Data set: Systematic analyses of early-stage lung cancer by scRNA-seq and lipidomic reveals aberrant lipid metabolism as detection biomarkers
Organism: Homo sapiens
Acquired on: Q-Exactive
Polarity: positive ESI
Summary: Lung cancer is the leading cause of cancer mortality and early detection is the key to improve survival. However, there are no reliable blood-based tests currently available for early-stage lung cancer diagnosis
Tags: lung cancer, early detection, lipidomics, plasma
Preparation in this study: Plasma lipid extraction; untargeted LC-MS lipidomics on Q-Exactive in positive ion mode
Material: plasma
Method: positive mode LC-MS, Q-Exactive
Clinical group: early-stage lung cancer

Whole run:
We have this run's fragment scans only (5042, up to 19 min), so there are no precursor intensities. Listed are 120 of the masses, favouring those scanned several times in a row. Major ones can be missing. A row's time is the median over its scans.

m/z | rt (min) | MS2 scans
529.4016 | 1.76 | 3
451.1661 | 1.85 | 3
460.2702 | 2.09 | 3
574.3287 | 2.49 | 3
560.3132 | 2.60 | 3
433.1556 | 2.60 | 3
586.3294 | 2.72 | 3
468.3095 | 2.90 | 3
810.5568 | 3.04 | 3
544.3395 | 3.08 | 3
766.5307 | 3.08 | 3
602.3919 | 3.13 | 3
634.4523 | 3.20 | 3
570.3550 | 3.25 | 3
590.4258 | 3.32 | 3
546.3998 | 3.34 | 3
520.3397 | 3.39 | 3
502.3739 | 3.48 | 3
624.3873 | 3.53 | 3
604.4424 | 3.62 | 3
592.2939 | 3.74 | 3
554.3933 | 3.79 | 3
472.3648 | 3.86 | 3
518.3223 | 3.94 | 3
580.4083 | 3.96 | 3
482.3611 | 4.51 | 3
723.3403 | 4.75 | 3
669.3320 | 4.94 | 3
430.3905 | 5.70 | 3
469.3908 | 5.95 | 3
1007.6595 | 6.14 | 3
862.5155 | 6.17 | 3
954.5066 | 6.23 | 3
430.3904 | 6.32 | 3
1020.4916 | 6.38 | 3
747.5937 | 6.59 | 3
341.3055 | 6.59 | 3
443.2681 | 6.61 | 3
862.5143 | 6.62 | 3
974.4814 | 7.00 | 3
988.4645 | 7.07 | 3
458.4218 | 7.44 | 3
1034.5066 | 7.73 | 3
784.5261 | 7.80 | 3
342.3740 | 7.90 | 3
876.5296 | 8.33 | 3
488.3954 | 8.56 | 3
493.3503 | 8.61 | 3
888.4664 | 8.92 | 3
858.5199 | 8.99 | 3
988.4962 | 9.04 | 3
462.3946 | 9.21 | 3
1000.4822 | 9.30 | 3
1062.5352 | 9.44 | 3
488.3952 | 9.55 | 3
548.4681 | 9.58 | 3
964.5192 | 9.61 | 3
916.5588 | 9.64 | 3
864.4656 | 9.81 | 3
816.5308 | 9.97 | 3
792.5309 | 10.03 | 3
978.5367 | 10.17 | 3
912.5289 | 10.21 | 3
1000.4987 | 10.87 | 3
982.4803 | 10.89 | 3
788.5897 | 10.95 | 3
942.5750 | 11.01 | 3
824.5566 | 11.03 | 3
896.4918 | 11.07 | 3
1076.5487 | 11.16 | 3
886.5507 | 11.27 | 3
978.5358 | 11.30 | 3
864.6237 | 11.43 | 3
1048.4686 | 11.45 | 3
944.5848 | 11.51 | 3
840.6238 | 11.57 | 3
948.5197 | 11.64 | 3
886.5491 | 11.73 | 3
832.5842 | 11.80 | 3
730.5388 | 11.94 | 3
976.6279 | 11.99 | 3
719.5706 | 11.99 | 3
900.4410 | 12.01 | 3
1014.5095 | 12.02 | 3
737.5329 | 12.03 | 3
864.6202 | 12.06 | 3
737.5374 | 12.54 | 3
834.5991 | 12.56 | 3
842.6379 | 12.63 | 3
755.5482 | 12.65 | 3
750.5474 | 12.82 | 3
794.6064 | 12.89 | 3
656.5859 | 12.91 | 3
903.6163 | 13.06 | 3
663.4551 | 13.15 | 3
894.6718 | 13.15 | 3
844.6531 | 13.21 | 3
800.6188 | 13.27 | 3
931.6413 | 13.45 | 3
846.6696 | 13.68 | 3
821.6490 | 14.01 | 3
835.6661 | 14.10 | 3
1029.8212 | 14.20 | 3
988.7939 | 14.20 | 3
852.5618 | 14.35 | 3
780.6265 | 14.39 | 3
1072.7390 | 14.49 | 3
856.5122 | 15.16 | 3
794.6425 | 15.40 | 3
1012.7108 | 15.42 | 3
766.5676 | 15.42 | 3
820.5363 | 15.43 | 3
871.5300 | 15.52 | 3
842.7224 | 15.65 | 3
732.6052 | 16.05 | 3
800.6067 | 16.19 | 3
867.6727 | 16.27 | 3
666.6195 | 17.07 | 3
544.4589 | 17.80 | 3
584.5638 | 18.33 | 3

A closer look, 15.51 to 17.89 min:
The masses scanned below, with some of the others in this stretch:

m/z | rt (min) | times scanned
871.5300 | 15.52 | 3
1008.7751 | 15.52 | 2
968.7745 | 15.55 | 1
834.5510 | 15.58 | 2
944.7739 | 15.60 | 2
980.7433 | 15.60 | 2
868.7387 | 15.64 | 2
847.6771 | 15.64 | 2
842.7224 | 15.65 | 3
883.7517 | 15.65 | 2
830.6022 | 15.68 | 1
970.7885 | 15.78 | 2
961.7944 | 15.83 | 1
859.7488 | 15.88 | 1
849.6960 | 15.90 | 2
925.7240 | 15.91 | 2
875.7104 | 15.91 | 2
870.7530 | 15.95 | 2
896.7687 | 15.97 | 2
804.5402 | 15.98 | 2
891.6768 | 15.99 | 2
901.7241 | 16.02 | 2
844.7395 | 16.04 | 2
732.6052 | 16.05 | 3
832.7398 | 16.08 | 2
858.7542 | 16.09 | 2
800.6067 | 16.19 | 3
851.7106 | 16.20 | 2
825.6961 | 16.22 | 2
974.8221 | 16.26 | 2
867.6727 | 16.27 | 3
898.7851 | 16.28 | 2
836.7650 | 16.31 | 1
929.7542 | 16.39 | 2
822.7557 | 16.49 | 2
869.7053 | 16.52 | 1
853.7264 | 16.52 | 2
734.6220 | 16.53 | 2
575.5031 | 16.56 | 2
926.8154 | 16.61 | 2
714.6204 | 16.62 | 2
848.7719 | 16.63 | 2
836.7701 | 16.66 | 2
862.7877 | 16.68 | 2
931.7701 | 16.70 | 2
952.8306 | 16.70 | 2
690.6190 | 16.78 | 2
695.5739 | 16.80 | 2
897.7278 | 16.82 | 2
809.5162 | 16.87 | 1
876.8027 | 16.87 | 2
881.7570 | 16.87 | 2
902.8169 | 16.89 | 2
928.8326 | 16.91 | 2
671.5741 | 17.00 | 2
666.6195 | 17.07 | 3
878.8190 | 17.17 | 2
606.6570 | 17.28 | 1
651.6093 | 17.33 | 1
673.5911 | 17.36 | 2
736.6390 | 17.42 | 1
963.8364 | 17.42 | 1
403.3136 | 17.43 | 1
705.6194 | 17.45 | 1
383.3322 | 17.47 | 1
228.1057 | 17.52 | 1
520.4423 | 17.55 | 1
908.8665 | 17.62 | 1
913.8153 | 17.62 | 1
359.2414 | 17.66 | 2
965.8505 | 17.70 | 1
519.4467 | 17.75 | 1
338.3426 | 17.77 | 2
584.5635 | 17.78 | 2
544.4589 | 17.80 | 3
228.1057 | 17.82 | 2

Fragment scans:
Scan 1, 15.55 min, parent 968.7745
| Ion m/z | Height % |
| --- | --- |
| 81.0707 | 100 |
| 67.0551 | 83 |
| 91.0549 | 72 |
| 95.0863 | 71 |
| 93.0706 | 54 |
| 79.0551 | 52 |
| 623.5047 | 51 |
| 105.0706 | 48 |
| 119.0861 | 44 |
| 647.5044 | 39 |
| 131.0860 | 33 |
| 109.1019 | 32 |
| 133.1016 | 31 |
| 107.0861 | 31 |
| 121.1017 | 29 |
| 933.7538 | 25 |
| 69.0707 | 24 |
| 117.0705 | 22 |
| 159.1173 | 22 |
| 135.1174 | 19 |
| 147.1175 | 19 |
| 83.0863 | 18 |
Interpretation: triacylglycerol; TG 60:12; C63H98O6; [M+NH4]+.
Peak formulas, by exact mass: m/z 67.0551 C5H7+ | m/z 69.0707 C5H9+ | m/z 79.0551 C6H7+ | m/z 81.0707 C6H9+ | m/z 83.0863 C6H11+ | m/z 91.0549 C7H7+ | m/z 93.0706 C7H9+ | m/z 95.0863 C7H11+ | m/z 105.0706 C8H9+ | m/z 107.0861 C8H11+ | m/z 109.1019 C8H13+ | m/z 117.0705 C9H9+ | m/z 119.0861 C9H11+ | m/z 121.1017 C9H13+ | m/z 131.0860 C10H11+ | m/z 133.1016 C10H13+ | m/z 135.1174 C10H15+ | m/z 147.1175 C11H15+ | m/z 159.1173 C12H15+ | m/z 623.5047 C41H67O4+ | m/z 647.5044 C43H67O4+

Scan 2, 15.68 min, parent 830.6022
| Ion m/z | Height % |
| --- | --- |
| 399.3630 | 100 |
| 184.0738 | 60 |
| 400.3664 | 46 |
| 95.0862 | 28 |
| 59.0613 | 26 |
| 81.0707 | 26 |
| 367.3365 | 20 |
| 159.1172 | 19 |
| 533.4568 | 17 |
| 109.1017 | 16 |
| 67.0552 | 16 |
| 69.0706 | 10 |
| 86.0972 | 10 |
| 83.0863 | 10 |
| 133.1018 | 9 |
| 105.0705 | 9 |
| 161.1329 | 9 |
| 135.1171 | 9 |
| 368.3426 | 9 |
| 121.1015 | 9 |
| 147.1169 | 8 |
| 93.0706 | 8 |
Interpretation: Formula only (level 4): ion C49H85NO7P+; adduct uncertain.
Peak formulas, by exact mass: m/z 67.0552 C5H7+ | m/z 69.0706 C5H9+ | m/z 81.0707 C6H9+ | m/z 83.0863 C6H11+ | m/z 86.0972 C5H12N+ | m/z 93.0706 C7H9+ | m/z 95.0862 C7H11+ | m/z 105.0705 C8H9+ | m/z 109.1017 C8H13+ | m/z 121.1015 C9H13+ | m/z 133.1018 C10H13+ | m/z 135.1171 C10H15+ | m/z 147.1169 C11H15+ | m/z 159.1172 C12H15+ | m/z 161.1329 C12H17+ | m/z 367.3365 C27H43+ | m/z 399.3630 C28H47O+ | m/z 533.4568 C34H61O4+

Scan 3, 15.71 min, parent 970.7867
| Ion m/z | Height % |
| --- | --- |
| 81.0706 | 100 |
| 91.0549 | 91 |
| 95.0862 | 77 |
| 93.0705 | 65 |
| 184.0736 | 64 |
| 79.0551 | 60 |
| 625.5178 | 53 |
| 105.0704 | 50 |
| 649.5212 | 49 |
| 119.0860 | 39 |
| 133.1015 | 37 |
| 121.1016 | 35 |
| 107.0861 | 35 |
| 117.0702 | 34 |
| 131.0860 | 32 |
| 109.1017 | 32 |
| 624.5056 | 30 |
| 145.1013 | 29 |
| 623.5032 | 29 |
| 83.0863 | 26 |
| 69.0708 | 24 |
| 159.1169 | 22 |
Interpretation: The ion is best explained as C63H104NO6+.
Peak formulas, by exact mass: m/z 69.0708 C5H9+ | m/z 79.0551 C6H7+ | m/z 81.0706 C6H9+ | m/z 83.0863 C6H11+ | m/z 91.0549 C7H7+ | m/z 93.0705 C7H9+ | m/z 95.0862 C7H11+ | m/z 105.0704 C8H9+ | m/z 107.0861 C8H11+ | m/z 109.1017 C8H13+ | m/z 117.0702 C9H9+ | m/z 119.0860 C9H11+ | m/z 121.1016 C9H13+ | m/z 131.0860 C10H11+ | m/z 133.1015 C10H13+ | m/z 145.1013 C11H13+ | m/z 159.1169 C12H15+ | m/z 623.5032 C41H67O4+ | m/z 624.5056 C40H66NO4+ | m/z 649.5212 C43H69O4+

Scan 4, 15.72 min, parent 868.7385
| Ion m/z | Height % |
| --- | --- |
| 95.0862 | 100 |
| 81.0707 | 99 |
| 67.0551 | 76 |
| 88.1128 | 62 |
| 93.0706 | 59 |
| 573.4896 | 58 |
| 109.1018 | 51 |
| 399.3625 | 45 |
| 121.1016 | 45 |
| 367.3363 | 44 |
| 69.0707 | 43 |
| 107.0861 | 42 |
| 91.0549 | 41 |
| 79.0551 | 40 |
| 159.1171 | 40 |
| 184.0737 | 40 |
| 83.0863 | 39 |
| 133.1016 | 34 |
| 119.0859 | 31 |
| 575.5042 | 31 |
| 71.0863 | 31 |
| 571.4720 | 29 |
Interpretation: Formula only (level 4): ion C55H98NO6+; adduct uncertain.
Peak formulas, by exact mass: m/z 67.0551 C5H7+ | m/z 69.0707 C5H9+ | m/z 71.0863 C5H11+ | m/z 79.0551 C6H7+ | m/z 81.0707 C6H9+ | m/z 83.0863 C6H11+ | m/z 88.1128 C5H14N+ | m/z 91.0549 C7H7+ | m/z 93.0706 C7H9+ | m/z 95.0862 C7H11+ | m/z 107.0861 C8H11+ | m/z 109.1018 C8H13+ | m/z 119.0859 C9H11+ | m/z 121.1016 C9H13+ | m/z 133.1016 C10H13+ | m/z 159.1171 C12H15+ | m/z 367.3363 C27H43+ | m/z 399.3625 C28H47O+ | m/z 571.4720 C37H63O4+ | m/z 573.4896 C37H65O4+ | m/z 575.5042 C37H67O4+

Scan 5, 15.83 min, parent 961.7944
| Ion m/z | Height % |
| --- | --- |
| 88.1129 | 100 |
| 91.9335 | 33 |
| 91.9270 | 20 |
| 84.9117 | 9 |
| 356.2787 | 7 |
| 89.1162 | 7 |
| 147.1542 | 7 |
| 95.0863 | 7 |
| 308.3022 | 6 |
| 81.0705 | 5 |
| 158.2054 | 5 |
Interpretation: Composition C61H105N2O6+; not identified further. Another ion of the same compound would help confirm this. (p = 0.93).
Peak formulas, by exact mass: m/z 81.0705 C6H9+ | m/z 88.1129 C5H14N+ | m/z 95.0863 C7H11+

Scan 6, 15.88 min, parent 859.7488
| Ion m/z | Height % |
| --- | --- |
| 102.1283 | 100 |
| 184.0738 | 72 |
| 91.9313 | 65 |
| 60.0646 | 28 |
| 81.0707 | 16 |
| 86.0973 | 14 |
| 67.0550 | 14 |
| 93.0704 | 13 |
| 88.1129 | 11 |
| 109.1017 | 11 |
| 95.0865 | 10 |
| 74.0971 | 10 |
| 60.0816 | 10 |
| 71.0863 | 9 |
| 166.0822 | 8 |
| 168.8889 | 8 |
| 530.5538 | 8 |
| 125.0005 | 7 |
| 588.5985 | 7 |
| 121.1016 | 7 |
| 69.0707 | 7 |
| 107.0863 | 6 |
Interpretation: By mass alone: 121.1016 C9H13+, 109.1017 C8H13+, 107.0863 C8H11+, 102.1283 C6H16N+, 95.0865 C7H11+, 93.0704 C7H9+, 88.1129 C5H14N+, 86.0973 C5H12N+, 81.0707 C6H9+, 74.0971 C4H12N+, 71.0863 C5H11+, 69.0707 C5H9+, 67.0550 C5H7+, 60.0816 C3H10N+. No confident formula. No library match.

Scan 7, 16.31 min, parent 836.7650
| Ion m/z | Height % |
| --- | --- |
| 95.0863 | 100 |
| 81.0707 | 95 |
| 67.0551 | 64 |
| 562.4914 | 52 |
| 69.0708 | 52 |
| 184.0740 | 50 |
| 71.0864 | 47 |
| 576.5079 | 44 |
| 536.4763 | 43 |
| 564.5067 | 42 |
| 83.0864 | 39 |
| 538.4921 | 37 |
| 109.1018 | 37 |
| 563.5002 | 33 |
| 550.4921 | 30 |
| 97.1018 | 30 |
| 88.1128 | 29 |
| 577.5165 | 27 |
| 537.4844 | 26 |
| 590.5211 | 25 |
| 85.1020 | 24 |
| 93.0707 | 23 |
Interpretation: By mass alone: 109.1018 C8H13+, 97.1018 C7H13+, 95.0863 C7H11+, 93.0707 C7H9+, 88.1128 C5H14N+, 85.1020 C6H13+, 83.0864 C6H11+, 81.0707 C6H9+, 71.0864 C5H11+, 69.0708 C5H9+, 67.0551 C5H7+. No confident formula. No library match.

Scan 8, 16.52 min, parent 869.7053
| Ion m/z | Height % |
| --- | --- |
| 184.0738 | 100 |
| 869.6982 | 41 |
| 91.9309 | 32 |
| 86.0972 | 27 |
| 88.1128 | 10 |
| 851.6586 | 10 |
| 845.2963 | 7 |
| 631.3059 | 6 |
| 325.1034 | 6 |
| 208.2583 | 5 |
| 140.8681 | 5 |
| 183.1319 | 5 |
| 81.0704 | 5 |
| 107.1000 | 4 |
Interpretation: By mass alone: 88.1128 C5H14N+, 86.0972 C5H12N+. No confident formula. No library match.

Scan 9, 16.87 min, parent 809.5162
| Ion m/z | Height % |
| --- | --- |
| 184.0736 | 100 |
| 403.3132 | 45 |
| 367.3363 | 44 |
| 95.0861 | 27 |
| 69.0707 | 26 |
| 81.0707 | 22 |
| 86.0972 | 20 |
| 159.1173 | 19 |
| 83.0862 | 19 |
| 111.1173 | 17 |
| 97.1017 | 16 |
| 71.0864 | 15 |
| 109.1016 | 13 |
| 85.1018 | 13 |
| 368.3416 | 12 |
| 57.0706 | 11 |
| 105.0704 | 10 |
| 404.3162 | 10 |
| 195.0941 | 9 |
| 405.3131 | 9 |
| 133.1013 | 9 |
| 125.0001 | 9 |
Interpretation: By mass alone: 159.1173 C12H15+, 133.1013 C10H13+, 111.1173 C8H15+, 109.1016 C8H13+, 105.0704 C8H9+, 97.1017 C7H13+, 95.0861 C7H11+, 86.0972 C5H12N+, 85.1018 C6H13+, 83.0862 C6H11+, 81.0707 C6H9+, 71.0864 C5H11+, 69.0707 C5H9+, 57.0706 C4H9+. No confident formula. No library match.

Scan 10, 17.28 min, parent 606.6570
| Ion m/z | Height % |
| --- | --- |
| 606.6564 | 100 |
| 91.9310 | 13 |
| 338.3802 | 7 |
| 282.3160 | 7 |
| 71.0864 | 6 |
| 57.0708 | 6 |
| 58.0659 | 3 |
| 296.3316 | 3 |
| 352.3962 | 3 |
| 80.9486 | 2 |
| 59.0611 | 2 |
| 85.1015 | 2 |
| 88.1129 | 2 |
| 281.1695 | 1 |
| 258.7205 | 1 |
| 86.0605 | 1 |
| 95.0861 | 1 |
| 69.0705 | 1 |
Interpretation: By mass alone: 95.0861 C7H11+, 88.1129 C5H14N+, 86.0605 C4H8NO+, 85.1015 C6H13+, 71.0864 C5H11+, 69.0705 C5H9+, 59.0611 C2H7N2+, 58.0659 C3H8N+, 57.0708 C4H9+. No confident formula. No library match.

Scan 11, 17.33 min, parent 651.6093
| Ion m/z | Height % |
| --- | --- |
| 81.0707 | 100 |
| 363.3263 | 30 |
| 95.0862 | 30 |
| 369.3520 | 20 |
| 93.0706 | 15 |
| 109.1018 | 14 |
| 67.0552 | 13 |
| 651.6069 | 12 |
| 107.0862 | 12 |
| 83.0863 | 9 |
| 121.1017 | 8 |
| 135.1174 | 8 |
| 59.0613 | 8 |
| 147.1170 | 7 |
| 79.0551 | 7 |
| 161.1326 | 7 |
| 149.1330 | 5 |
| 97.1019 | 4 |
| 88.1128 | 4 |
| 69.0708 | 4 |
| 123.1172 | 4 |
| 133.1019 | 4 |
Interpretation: Tentatively the lipid CE 18:1 (C45H78O2, [M+H]+). (p = 0.58).
Peak formulas, by exact mass: m/z 67.0552 C5H7+ | m/z 79.0551 C6H7+ | m/z 81.0707 C6H9+ | m/z 83.0863 C6H11+ | m/z 93.0706 C7H9+ | m/z 95.0862 C7H11+ | m/z 97.1019 C7H13+ | m/z 107.0862 C8H11+ | m/z 109.1018 C8H13+ | m/z 121.1017 C9H13+ | m/z 135.1174 C10H15+ | m/z 147.1170 C11H15+ | m/z 149.1330 C11H17+ | m/z 161.1326 C12H17+ | m/z 363.3263 C24H43O2+ | m/z 369.3520 C27H45+ | m/z 651.6069 C45H79O2+ (precursor)

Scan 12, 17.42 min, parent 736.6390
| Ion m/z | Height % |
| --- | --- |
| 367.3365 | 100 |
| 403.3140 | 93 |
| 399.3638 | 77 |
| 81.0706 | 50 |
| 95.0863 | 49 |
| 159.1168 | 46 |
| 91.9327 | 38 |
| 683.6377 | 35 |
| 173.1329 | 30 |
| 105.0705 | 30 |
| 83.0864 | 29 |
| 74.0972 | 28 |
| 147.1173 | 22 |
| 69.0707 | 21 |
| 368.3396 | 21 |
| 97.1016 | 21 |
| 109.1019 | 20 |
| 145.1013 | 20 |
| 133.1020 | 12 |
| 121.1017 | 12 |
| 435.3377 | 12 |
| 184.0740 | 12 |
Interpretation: By mass alone: 147.1173 C11H15+, 145.1013 C11H13+, 133.1020 C10H13+, 121.1017 C9H13+, 109.1019 C8H13+, 105.0705 C8H9+, 97.1016 C7H13+, 95.0863 C7H11+, 83.0864 C6H11+, 81.0706 C6H9+, 74.0972 C4H12N+, 69.0707 C5H9+. No confident formula. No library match.

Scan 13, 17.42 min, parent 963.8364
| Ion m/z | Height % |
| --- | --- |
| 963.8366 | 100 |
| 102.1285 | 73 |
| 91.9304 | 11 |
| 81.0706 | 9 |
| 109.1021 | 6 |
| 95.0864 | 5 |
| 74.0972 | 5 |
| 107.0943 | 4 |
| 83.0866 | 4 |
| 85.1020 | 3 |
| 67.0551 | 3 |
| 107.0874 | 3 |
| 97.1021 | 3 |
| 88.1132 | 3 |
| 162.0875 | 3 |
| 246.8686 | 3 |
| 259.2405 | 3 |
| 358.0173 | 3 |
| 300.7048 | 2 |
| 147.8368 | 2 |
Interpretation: Composition C61H112NaO6+; not identified further. Another ion of the same compound would help confirm this.

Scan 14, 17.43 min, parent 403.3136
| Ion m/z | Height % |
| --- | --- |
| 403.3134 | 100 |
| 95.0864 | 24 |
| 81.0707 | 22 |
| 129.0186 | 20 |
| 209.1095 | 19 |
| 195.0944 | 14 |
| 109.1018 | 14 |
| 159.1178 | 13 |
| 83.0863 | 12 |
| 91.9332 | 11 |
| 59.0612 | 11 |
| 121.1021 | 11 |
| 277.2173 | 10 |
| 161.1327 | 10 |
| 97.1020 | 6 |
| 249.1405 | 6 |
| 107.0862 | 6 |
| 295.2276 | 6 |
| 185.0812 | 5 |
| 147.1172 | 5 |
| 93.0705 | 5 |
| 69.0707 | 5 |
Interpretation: By mass alone: 159.1178 C12H15+, 147.1172 C11H15+, 121.1021 C9H13+, 109.1018 C8H13+, 107.0862 C8H11+, 97.1020 C7H13+, 95.0864 C7H11+, 93.0705 C7H9+, 83.0863 C6H11+, 81.0707 C6H9+, 69.0707 C5H9+, 59.0612 C2H7N2+. No confident formula. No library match.

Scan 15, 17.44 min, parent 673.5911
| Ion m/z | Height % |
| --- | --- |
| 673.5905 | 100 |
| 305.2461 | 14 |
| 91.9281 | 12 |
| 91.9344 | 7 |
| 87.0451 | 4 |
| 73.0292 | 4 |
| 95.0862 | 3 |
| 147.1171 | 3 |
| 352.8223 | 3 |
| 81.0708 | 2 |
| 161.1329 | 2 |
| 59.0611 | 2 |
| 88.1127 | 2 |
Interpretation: Comes out with scan 11, and the two masses fit one molecule, C45H78O2, as [M+H]+ there and [M+Na]+ here. Tentatively the lipid CE 18:1 (C45H78O2, [M+Na]+). (p = 0.60).
Peak formulas, by exact mass: m/z 73.0292 C3H5O2+ | m/z 81.0708 C6H9+ | m/z 87.0451 C4H7O2+ | m/z 95.0862 C7H11+ | m/z 147.1171 C11H15+ | m/z 161.1329 C12H17+ | m/z 305.2461 C18H34NaO2+ | m/z 673.5905 C45H78NaO2+ (precursor)

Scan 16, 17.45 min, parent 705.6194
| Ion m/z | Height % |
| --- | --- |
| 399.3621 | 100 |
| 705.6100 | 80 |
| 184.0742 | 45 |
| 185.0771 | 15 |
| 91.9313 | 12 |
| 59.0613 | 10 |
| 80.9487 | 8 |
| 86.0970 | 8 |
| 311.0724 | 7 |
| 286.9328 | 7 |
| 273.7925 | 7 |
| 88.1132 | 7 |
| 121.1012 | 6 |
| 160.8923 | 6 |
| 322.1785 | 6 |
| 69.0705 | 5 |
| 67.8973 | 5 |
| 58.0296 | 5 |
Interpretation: By mass alone: 88.1132 C5H14N+, 86.0970 C5H12N+, 69.0705 C5H9+, 59.0613 C2H7N2+. No confident formula. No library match.

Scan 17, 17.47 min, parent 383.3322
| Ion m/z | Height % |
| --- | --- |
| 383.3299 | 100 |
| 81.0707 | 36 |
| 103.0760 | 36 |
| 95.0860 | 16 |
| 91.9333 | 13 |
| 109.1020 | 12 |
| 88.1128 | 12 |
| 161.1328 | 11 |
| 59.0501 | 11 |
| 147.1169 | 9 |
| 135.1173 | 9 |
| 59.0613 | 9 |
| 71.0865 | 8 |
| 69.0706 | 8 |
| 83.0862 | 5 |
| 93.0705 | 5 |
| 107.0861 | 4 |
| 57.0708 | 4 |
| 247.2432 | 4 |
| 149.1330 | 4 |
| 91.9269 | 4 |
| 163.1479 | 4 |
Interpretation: By mass alone: 161.1328 C12H17+, 149.1330 C11H17+, 135.1173 C10H15+, 109.1020 C8H13+, 107.0861 C8H11+, 95.0860 C7H11+, 93.0705 C7H9+, 88.1128 C5H14N+, 83.0862 C6H11+, 81.0707 C6H9+, 71.0865 C5H11+, 69.0706 C5H9+, 59.0613 C2H7N2+, 59.0501 C3H7O+, 57.0708 C4H9+. No confident formula. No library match.

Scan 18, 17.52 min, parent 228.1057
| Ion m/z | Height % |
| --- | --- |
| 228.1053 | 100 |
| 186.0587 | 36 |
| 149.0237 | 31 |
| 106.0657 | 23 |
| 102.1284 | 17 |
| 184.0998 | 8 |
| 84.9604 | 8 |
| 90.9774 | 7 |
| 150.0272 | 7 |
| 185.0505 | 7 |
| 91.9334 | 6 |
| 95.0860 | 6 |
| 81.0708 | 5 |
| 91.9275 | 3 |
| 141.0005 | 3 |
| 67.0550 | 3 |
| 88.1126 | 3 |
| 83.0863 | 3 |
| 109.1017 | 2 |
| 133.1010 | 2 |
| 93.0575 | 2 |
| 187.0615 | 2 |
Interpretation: Best ion formula, uncertain: C11H18NO2S+. This spectrum alone may not be enough to confirm it.

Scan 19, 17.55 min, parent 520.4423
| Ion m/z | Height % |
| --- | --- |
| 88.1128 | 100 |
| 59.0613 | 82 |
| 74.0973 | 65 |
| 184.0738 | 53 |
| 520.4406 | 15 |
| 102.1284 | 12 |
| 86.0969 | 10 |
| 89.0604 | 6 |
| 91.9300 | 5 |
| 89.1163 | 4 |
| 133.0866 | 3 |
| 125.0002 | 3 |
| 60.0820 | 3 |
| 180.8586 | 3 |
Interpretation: By mass alone: 102.1284 C6H16N+, 89.0604 C4H9O2+, 88.1128 C5H14N+, 86.0969 C5H12N+, 74.0973 C4H12N+, 59.0613 C2H7N2+. No confident formula. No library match.

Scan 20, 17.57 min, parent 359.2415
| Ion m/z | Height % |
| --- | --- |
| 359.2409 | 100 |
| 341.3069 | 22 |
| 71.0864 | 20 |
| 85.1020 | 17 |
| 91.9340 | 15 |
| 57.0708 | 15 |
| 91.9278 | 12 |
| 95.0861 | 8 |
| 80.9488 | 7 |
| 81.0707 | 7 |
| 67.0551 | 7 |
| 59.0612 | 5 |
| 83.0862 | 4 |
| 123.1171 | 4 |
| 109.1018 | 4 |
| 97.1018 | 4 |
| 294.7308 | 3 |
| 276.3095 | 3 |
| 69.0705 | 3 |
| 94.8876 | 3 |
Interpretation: C17H36NaO6+; most likely C17H36O6 as [M+Na]+. No structure assigned. (p = 0.88). Likely class: Organooxygen compounds. Another ion of the same compound would help confirm this.
Peak formulas, by exact mass: m/z 57.0708 C4H9+ | m/z 67.0551 C5H7+ | m/z 69.0705 C5H9+ | m/z 71.0864 C5H11+ | m/z 81.0707 C6H9+ | m/z 83.0862 C6H11+ | m/z 85.1020 C6H13+ | m/z 95.0861 C7H11+ | m/z 97.1018 C7H13+ | m/z 109.1018 C8H13+ | m/z 123.1171 C9H15+ | m/z 359.2409 C17H36NaO6+ (precursor)

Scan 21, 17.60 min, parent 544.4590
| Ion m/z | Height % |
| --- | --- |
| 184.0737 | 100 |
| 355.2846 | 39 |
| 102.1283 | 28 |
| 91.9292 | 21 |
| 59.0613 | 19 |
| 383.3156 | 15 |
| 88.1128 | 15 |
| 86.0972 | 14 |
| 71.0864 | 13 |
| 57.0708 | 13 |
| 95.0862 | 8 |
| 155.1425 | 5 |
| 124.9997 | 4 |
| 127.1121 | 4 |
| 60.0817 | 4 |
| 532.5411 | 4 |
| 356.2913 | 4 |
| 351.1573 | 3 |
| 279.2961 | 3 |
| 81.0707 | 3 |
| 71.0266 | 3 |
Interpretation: By mass alone: 102.1283 C6H16N+, 95.0862 C7H11+, 88.1128 C5H14N+, 86.0972 C5H12N+, 71.0864 C5H11+, 59.0613 C2H7N2+, 57.0708 C4H9+. No confident formula. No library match.

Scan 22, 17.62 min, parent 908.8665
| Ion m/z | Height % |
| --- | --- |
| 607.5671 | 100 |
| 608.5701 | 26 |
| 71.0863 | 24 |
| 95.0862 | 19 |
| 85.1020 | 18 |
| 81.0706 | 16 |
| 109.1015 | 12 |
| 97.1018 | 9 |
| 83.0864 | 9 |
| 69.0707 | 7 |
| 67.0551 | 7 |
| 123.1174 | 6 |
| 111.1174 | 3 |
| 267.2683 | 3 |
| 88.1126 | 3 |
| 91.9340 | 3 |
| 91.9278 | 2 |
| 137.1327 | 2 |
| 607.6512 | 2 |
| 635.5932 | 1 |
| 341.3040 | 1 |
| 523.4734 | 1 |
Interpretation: Level 3: TG 54:0 | C57H110O6 | [M+NH4]+.
Peak formulas, by exact mass: m/z 67.0551 C5H7+ | m/z 69.0707 C5H9+ | m/z 71.0863 C5H11+ | m/z 81.0706 C6H9+ | m/z 83.0864 C6H11+ | m/z 85.1020 C6H13+ | m/z 95.0862 C7H11+ | m/z 97.1018 C7H13+ | m/z 109.1015 C8H13+ | m/z 123.1174 C9H15+ | m/z 607.5671 C39H75O4+

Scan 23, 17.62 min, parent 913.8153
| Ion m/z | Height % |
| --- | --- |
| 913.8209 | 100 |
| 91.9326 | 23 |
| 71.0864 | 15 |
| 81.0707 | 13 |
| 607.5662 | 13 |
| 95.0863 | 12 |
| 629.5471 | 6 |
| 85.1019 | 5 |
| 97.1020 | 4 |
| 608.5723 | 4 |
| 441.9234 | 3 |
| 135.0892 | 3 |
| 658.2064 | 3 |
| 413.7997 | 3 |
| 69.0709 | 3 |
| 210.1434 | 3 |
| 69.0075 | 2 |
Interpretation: Appears at about the same time as scan 22, and the two masses fit one molecule, C57H110O6, as [M+NH4]+ there and [M+Na]+ here. So this ion is probably C57H110NaO6+.
Peak formulas, by exact mass: m/z 69.0709 C5H9+ | m/z 71.0864 C5H11+ | m/z 81.0707 C6H9+ | m/z 85.1019 C6H13+ | m/z 95.0863 C7H11+ | m/z 97.1020 C7H13+ | m/z 913.8209 C57H110NaO6+ (precursor)

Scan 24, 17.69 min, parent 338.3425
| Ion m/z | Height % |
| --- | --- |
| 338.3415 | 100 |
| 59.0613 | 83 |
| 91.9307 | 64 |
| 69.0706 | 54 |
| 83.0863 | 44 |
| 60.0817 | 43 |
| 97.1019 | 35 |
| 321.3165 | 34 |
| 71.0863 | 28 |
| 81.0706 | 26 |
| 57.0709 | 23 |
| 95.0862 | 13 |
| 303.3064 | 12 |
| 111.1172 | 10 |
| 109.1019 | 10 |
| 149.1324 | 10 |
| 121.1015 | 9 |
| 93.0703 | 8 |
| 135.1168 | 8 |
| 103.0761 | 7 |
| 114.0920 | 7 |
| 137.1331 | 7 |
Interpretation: C22H44NO+; most likely C22H43NO as [M+H]+. No structure assigned. (p = 0.81).
Peak formulas, by exact mass: m/z 57.0709 C4H9+ | m/z 60.0817 C3H10N+ | m/z 69.0706 C5H9+ | m/z 71.0863 C5H11+ | m/z 81.0706 C6H9+ | m/z 83.0863 C6H11+ | m/z 93.0703 C7H9+ | m/z 95.0862 C7H11+ | m/z 97.1019 C7H13+ | m/z 109.1019 C8H13+ | m/z 111.1172 C8H15+ | m/z 114.0920 C6H12NO+ | m/z 121.1015 C9H13+ | m/z 135.1168 C10H15+ | m/z 137.1331 C10H17+ | m/z 149.1324 C11H17+ | m/z 303.3064 C22H39+ | m/z 321.3165 C22H41O+ | m/z 338.3415 C22H44NO+ (precursor)

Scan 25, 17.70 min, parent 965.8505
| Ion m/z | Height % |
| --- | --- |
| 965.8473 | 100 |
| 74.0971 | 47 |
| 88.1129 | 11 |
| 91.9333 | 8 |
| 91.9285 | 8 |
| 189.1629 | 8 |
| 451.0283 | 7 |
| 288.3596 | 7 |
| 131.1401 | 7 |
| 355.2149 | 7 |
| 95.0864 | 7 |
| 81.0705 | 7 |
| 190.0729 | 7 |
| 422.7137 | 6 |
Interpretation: By mass alone: 95.0864 C7H11+, 88.1129 C5H14N+, 81.0705 C6H9+, 74.0971 C4H12N+. No confident formula. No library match.

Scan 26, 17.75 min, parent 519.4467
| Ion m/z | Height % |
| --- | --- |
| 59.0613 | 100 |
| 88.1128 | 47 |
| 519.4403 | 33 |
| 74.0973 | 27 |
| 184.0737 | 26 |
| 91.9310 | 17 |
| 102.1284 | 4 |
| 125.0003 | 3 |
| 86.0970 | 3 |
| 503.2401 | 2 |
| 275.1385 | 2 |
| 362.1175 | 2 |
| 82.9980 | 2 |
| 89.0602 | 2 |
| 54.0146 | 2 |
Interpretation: By mass alone: 88.1128 C5H14N+, 74.0973 C4H12N+, 59.0613 C2H7N2+. No confident formula. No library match.

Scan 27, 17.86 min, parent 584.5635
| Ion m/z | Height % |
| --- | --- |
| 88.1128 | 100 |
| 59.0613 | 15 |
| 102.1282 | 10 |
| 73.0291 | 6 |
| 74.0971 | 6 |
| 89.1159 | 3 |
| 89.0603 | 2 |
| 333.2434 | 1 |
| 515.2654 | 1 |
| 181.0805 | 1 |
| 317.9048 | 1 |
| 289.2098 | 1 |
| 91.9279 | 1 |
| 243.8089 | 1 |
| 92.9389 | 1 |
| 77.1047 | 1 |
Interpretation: By mass alone: 102.1282 C6H16N+, 88.1128 C5H14N+, 74.0971 C4H12N+, 73.0291 C3H5O2+. Tentative formulas, best first: C36H74NO4+, score 0.59. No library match.

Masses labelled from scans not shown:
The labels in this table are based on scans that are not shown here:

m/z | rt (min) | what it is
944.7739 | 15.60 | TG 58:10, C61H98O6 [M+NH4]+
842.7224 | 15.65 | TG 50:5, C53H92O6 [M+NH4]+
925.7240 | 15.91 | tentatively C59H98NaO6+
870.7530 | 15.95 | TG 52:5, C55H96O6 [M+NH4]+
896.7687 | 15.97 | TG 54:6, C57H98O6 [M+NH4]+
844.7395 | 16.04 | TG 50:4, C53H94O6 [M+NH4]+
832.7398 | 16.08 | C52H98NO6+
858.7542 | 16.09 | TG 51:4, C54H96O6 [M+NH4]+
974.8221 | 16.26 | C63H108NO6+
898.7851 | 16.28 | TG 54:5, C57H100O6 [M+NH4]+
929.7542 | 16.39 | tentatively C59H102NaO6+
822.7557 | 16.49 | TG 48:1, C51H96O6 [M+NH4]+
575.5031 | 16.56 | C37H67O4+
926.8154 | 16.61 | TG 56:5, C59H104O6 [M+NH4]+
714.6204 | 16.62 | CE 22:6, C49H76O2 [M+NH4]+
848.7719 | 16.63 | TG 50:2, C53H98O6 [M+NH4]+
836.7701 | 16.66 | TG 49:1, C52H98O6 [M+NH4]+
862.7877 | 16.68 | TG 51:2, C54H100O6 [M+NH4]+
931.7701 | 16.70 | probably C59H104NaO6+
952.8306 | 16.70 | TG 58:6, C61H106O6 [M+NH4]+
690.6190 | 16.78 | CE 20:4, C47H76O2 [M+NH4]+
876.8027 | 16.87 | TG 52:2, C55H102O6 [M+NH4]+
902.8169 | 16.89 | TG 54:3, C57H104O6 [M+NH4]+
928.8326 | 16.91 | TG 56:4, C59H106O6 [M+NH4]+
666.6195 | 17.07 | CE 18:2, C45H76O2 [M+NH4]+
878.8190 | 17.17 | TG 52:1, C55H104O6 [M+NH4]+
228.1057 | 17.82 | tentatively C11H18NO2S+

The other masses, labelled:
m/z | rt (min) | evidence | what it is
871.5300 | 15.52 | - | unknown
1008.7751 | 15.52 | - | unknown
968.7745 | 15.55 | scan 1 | TG 60:12, C63H98O6 [M+NH4]+
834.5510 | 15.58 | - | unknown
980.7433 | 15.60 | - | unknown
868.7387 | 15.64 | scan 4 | C55H98NO6+
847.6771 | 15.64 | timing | probably [M+Na]+ of the molecule that gives 842.7224 (TG 50:5)
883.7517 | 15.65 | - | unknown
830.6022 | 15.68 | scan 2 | C49H85NO7P+
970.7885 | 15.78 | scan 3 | C63H104NO6+
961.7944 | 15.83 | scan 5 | probably C61H105N2O6+
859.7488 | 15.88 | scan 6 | unknown
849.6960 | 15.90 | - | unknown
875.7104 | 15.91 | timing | probably [M+Na]+ of the molecule that gives 870.7530 (TG 52:5)
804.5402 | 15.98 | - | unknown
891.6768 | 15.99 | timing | probably [M+K]+ of the molecule that gives 870.7530 (TG 52:5)
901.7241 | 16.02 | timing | probably [M+Na]+ of the molecule that gives 896.7687 (TG 54:6)
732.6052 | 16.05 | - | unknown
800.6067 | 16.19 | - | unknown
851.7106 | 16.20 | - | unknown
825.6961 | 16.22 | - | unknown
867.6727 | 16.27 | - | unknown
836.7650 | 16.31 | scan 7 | unknown
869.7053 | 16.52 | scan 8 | unknown
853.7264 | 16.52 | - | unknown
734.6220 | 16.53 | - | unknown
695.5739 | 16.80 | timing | probably [M+Na]+ of the molecule that gives 690.6190 (CE 20:4)
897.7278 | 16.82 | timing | probably [M+K]+ of the molecule that gives 876.8027 (TG 52:2)
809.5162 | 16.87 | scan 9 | unknown
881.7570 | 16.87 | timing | probably [M+Na]+ of the molecule that gives 876.8027 (TG 52:2)
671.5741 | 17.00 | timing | probably [M+Na]+ of the molecule that gives 666.6195 (CE 18:2)
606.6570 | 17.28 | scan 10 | unknown
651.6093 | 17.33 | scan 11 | tentatively CE 18:1, C45H78O2 [M+H]+
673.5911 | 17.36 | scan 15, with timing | probably [M+Na]+ of the molecule that gives 651.6093 (tentatively CE 18:1)
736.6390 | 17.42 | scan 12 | unknown
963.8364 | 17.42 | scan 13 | probably C61H112NaO6+
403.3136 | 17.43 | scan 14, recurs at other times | unknown (perhaps background, or a peak's tail)
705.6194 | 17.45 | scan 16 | unknown
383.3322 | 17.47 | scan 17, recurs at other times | unknown (perhaps background, or a peak's tail)
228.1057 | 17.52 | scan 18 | tentatively C11H18NO2S+
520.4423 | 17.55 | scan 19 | unknown
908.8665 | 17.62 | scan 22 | TG 54:0, C57H110O6 [M+NH4]+
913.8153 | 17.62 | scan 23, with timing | probably [M+Na]+ of the molecule that gives 908.8665 (TG 54:0)
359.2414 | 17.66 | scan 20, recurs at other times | probably C17H36O6 [M+Na]+ (perhaps background, or a peak's tail)
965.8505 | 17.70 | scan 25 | unknown
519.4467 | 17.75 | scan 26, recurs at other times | unknown (perhaps background, or a peak's tail)
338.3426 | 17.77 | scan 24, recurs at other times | probably C22H43NO [M+H]+ (perhaps background, or a peak's tail)
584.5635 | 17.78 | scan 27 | unknown
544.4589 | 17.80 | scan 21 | unknown

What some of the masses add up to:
- At 15.65 min, 2 masses probably come from one molecule, TG 50:5 (C53H92O6): 842.7224 [M+NH4]+ and 847.6771 [M+Na]+.
- At 15.95 min, 3 masses probably come from one molecule, TG 52:5 (C55H96O6): 870.7530 [M+NH4]+, 875.7104 [M+Na]+ and 891.6768 [M+K]+.
- At 15.97 min, 2 masses probably come from one molecule, TG 54:6 (C57H98O6): 896.7687 [M+NH4]+ and 901.7241 [M+Na]+.
- At 16.78 min, 2 masses probably come from one molecule, CE 20:4 (C47H76O2): 690.6190 [M+NH4]+ and 695.5739 [M+Na]+.
- At 16.87 min, 3 masses probably come from one molecule, TG 52:2 (C55H102O6): 876.8027 [M+NH4]+, 881.7570 [M+Na]+ and 897.7278 [M+K]+.
- At 17.07 min, 2 masses probably come from one molecule, CE 18:2 (C45H76O2): 666.6195 [M+NH4]+ and 671.5741 [M+Na]+.
- At 17.33 min, 2 masses probably come from one molecule, tentatively CE 18:1 (C45H78O2): 651.6093 [M+H]+ and 673.5911 [M+Na]+.
- At 17.62 min, 2 masses probably come from one molecule, TG 54:0 (C57H110O6): 908.8665 [M+NH4]+ and 913.8153 [M+Na]+.